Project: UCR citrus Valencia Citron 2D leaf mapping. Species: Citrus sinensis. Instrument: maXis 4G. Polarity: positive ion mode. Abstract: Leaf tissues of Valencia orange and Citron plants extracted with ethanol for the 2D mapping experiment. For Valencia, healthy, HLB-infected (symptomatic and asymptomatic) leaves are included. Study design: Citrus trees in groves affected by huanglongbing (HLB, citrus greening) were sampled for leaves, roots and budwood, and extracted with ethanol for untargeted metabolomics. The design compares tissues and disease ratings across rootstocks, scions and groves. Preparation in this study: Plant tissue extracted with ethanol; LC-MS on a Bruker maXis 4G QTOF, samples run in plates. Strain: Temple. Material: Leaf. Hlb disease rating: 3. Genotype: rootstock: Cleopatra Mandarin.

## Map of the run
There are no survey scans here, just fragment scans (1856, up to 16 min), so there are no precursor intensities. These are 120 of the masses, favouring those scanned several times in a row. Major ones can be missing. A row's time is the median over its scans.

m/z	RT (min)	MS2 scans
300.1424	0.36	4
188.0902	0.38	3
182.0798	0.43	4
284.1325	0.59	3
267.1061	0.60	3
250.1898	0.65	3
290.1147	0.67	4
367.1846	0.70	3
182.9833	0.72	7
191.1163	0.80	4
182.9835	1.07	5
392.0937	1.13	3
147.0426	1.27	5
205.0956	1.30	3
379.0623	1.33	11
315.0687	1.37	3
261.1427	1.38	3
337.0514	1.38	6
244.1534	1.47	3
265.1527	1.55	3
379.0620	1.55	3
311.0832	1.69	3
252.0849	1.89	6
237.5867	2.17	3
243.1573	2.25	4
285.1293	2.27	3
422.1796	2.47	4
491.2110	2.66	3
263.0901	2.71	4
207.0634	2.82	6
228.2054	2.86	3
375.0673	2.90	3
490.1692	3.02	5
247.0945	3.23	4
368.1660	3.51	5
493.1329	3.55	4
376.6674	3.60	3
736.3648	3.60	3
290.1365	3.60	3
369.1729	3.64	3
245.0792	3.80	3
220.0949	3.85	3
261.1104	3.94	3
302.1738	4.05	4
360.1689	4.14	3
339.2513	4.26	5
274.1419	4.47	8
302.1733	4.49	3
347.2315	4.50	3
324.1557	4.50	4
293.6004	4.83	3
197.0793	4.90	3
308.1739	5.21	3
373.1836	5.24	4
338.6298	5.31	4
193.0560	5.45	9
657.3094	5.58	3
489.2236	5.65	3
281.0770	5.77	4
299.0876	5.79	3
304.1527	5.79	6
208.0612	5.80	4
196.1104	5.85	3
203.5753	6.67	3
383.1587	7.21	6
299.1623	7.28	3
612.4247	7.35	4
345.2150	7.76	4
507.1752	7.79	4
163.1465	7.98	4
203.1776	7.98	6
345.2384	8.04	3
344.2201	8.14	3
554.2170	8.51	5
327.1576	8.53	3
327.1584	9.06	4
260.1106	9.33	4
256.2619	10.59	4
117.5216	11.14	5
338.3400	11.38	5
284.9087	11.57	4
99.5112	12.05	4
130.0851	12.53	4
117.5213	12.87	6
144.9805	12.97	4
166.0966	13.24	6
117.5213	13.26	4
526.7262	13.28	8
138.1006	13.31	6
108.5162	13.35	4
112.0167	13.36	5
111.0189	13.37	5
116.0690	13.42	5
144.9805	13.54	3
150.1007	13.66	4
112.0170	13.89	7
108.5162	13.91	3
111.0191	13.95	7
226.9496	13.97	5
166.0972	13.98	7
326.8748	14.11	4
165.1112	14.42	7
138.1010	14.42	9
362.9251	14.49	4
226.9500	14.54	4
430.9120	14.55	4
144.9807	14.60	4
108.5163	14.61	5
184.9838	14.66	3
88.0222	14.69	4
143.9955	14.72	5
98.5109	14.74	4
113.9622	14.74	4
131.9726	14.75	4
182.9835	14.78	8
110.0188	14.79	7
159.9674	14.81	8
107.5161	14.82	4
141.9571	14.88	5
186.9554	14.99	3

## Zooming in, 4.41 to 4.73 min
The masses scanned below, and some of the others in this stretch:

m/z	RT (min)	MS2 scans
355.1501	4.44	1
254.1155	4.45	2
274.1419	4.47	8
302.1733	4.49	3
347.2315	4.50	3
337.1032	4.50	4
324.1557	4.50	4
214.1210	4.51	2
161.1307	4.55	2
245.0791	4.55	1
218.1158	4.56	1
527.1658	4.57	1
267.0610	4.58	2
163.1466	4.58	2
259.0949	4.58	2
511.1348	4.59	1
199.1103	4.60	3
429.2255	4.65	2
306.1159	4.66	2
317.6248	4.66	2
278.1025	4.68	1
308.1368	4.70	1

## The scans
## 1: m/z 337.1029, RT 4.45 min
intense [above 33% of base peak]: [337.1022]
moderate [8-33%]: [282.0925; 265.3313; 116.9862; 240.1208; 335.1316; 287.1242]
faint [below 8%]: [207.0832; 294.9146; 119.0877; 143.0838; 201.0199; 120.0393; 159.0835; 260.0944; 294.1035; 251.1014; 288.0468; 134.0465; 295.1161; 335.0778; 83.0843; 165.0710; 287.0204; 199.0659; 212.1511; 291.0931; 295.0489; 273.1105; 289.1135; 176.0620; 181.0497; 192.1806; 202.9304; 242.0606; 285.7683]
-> Tentative composition C18H18NaO5+. This ion alone may not settle the call.

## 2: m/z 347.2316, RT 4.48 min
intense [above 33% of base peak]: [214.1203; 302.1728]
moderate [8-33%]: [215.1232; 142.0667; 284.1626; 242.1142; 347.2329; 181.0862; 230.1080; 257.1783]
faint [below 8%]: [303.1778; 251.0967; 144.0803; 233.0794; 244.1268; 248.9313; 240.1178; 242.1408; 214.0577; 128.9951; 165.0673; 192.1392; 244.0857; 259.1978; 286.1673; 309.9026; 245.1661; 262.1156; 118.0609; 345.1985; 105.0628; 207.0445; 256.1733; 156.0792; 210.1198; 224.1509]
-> Tentative composition C20H31N2O3+. A better scan would help confirm this.

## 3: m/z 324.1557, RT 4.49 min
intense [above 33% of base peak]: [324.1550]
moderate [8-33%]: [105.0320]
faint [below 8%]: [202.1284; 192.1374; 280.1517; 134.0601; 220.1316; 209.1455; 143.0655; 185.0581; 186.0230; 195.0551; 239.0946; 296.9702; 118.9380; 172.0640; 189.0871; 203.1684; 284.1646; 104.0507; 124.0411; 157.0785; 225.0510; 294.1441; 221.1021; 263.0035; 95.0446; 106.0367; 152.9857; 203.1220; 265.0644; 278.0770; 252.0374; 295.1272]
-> Candidate ion formulas, none certain: C15H22N3O5+ 0.16.

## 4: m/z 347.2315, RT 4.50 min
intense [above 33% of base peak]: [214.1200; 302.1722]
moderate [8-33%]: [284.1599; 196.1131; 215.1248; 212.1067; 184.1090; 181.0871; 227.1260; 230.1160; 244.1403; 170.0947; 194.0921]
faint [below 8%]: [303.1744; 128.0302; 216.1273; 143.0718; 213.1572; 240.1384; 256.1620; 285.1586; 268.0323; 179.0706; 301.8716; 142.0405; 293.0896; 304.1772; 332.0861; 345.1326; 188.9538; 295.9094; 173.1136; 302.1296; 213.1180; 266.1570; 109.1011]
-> Tentative composition C20H31N2O3+. A better scan would help confirm this.

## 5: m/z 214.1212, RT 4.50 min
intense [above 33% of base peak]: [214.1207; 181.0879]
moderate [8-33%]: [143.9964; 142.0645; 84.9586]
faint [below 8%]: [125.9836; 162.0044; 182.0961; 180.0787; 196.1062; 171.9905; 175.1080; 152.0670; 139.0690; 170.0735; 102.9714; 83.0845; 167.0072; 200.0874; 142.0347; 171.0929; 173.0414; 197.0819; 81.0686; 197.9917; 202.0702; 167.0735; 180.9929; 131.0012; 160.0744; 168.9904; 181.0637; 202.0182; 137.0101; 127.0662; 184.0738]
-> Tentative composition C14H16NO+. This spectrum alone may not be enough to confirm it.

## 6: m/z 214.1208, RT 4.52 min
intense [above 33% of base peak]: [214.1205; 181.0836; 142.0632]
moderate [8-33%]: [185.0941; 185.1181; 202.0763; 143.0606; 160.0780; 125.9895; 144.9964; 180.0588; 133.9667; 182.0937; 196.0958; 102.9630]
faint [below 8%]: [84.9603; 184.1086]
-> Precursor loses CH2O to 184.1086, CH4O to 182.0937.

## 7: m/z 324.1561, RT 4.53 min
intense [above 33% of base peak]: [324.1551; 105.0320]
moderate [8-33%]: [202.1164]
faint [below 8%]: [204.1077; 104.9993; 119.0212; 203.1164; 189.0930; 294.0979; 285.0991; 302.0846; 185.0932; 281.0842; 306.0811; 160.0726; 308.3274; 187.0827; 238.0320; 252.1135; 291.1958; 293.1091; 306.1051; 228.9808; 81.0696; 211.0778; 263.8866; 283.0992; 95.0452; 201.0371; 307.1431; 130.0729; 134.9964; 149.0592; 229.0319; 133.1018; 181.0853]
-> Tentative composition C20H22NO3+. A better scan would help confirm this.

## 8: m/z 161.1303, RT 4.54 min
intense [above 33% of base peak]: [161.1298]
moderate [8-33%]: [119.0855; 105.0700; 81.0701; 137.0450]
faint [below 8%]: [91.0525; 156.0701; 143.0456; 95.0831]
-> Possibly a dimer of the ion at 81.0701. Low-mass fragments fit 81.0701 C6H9+.

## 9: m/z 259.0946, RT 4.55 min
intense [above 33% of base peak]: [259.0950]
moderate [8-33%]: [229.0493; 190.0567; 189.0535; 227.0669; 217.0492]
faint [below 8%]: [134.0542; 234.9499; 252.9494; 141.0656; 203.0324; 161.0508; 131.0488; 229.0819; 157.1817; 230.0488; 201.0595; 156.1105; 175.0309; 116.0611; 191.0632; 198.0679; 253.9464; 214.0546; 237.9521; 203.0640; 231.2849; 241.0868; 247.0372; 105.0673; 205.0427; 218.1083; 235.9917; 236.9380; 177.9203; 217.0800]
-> Ion formula C15H15O4+; adduct and structure open. A better scan would help confirm this.

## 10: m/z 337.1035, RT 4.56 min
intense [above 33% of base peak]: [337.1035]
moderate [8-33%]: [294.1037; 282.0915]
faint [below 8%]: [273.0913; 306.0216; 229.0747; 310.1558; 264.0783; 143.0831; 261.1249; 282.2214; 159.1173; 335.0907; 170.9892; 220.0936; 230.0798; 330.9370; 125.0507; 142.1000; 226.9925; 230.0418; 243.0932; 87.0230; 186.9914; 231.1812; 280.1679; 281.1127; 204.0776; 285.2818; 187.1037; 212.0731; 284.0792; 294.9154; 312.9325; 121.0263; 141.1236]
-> Tentative composition C18H18NaO5+. This ion alone may not settle the call.

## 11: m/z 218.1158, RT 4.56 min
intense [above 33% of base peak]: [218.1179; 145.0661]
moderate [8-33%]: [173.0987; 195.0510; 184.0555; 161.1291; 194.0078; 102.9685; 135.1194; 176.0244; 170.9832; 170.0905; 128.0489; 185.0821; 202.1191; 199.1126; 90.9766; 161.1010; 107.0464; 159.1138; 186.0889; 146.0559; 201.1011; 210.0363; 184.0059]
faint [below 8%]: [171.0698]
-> Ion formula C13H16NO2+; adduct and structure open. A better scan would help confirm this. Much of the strong signal is not assigned to this ion.

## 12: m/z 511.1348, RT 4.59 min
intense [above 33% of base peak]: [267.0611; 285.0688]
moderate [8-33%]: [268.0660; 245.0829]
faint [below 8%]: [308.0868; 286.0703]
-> Tentative composition C28H24NaO8+.

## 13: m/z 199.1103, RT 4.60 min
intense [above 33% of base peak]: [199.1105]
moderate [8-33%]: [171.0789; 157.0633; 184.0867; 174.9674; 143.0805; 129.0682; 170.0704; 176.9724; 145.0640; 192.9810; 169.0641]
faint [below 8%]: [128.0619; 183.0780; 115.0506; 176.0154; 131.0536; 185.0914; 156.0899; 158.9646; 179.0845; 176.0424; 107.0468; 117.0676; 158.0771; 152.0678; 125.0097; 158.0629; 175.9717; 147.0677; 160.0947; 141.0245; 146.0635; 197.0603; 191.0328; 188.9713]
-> Ion formula C14H15O+; adduct and structure open. A better scan would help confirm this.

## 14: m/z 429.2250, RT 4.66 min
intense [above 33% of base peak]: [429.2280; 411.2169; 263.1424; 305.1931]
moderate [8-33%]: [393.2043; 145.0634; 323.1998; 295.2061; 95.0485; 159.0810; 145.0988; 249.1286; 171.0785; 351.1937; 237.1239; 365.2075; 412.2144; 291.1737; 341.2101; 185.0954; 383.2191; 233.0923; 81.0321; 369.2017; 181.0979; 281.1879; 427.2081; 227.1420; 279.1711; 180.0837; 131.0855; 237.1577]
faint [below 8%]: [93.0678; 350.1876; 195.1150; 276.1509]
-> Tentative composition C25H33O6+. A better scan would help confirm this.

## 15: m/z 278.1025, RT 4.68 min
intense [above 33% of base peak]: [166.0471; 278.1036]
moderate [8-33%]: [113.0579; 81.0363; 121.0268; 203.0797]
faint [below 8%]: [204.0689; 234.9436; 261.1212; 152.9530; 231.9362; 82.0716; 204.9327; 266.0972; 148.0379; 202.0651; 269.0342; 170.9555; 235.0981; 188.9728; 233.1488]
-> Peaks explained: 166.0471 C8H8NO3+, 121.0268 C7H5O2+, 113.0579 C6H9O2+. Tentative composition C14H16NO5+.

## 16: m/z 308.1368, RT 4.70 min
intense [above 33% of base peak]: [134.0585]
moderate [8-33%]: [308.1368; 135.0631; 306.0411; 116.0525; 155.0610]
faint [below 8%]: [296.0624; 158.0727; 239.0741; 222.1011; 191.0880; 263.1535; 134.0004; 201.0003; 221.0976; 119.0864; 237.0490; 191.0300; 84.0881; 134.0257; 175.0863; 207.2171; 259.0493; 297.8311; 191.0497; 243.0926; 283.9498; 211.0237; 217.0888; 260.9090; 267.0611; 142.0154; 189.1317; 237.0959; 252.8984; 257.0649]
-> [M+H]+ of C18H17N3O2, probably Anitrazafen, COc1ccc(-c2nnc(C)nc2-c2ccc(OC)cc2)cc1. A better scan would help confirm this.
Ranked candidates for C18H17N3O2 [M+H]+:
- 72% Anitrazafen, COc1ccc(-c2nnc(C)nc2-c2ccc(OC)cc2)cc1
- 28% other

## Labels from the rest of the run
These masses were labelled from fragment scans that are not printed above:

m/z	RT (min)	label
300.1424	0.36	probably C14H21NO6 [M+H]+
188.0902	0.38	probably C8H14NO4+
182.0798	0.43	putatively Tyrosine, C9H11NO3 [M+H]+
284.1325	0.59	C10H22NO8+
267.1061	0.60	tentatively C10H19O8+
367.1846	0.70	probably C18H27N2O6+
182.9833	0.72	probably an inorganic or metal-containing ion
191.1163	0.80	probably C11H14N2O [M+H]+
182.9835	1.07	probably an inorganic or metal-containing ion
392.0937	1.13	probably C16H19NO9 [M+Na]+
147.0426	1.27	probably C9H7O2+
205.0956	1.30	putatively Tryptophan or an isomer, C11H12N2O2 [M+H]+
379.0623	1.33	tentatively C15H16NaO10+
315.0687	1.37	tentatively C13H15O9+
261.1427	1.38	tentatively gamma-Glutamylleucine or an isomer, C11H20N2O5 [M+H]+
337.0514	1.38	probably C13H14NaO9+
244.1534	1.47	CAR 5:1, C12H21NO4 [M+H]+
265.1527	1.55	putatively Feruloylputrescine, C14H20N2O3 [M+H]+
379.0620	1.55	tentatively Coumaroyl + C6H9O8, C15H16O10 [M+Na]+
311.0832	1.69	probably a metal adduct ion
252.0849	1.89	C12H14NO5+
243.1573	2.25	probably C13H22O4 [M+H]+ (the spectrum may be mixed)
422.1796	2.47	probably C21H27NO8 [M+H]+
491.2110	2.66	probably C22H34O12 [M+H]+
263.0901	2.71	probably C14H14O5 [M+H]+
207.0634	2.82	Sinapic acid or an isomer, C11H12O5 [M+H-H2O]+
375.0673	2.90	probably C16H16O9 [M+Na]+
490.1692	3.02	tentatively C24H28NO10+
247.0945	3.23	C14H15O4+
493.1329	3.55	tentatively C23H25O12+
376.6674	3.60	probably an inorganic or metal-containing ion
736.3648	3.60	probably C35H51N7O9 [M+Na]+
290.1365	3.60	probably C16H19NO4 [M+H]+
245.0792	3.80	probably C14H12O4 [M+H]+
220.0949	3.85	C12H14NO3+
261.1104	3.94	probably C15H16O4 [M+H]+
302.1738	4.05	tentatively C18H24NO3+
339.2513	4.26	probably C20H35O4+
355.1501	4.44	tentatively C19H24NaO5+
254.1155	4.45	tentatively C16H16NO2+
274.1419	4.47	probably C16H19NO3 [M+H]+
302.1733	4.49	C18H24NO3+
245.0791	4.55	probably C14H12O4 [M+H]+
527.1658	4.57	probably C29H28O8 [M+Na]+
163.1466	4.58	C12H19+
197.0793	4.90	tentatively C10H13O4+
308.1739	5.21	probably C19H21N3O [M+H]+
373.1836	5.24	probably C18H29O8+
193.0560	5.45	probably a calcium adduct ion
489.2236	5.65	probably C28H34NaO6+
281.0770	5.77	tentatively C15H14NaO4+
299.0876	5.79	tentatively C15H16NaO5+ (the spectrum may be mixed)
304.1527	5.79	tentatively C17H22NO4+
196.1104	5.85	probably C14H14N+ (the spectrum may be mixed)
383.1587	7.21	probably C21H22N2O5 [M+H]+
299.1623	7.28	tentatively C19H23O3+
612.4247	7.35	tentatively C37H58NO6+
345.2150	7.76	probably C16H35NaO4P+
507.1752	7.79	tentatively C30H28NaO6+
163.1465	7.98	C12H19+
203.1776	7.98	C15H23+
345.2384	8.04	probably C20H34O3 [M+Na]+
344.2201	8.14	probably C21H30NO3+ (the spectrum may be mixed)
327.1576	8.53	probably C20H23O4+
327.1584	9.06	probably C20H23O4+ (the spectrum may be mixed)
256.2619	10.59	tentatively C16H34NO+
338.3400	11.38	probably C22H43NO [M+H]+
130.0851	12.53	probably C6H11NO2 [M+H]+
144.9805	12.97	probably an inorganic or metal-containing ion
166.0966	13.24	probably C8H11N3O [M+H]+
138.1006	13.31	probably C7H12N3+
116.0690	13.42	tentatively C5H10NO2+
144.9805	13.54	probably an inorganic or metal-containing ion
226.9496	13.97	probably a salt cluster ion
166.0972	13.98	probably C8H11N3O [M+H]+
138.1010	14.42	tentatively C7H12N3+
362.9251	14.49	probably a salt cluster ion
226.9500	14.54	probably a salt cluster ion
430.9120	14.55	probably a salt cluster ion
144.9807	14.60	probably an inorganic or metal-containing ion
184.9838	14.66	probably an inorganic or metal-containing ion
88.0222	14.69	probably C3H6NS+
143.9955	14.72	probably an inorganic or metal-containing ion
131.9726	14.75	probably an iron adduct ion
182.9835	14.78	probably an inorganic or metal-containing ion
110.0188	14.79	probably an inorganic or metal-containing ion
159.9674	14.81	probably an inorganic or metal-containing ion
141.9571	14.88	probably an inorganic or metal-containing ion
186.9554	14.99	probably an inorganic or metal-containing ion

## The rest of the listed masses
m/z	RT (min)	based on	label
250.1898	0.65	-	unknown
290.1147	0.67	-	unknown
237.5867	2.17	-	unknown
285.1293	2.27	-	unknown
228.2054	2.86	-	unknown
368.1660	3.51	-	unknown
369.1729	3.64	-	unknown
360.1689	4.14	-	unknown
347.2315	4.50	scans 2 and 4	tentatively C20H31N2O3+
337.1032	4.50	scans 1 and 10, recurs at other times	tentatively C18H18NaO5+ (perhaps background, or a peak's tail)
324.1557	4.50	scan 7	tentatively C20H22NO3+
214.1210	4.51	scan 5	tentatively C14H16NO+
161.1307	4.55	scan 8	unknown
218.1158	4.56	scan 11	probably C13H16NO2+ (the spectrum may be mixed)
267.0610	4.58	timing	probably [M+Na]+ of the molecule that gives 245.0791 (C14H12O4)
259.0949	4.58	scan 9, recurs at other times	probably C15H15O4+ (perhaps background, or a peak's tail)
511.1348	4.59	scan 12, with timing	probably [2M+Na]+ of the molecule that gives 245.0791 (C14H12O4)
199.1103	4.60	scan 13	probably C14H15O+
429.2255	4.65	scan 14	tentatively C25H33O6+
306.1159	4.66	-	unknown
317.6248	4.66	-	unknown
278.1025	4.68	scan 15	tentatively C14H16NO5+
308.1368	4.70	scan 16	likely Anitrazafen, C18H17N3O2 [M+H]+
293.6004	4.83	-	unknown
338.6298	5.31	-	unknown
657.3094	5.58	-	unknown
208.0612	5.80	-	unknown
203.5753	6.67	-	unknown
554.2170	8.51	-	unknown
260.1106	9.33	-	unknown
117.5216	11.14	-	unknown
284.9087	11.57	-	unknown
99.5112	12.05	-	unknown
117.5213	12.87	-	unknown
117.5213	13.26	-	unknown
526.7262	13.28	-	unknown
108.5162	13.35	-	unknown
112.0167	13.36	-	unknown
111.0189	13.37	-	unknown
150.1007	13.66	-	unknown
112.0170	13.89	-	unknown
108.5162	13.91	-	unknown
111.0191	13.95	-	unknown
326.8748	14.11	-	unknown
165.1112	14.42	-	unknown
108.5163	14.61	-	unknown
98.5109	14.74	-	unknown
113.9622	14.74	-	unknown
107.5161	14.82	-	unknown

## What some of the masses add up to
- At 4.55 min, 3 masses probably come from one molecule, C14H12O4: 245.0791 [M+H]+, 267.0610 [M+Na]+ and 511.1348 [2M+Na]+.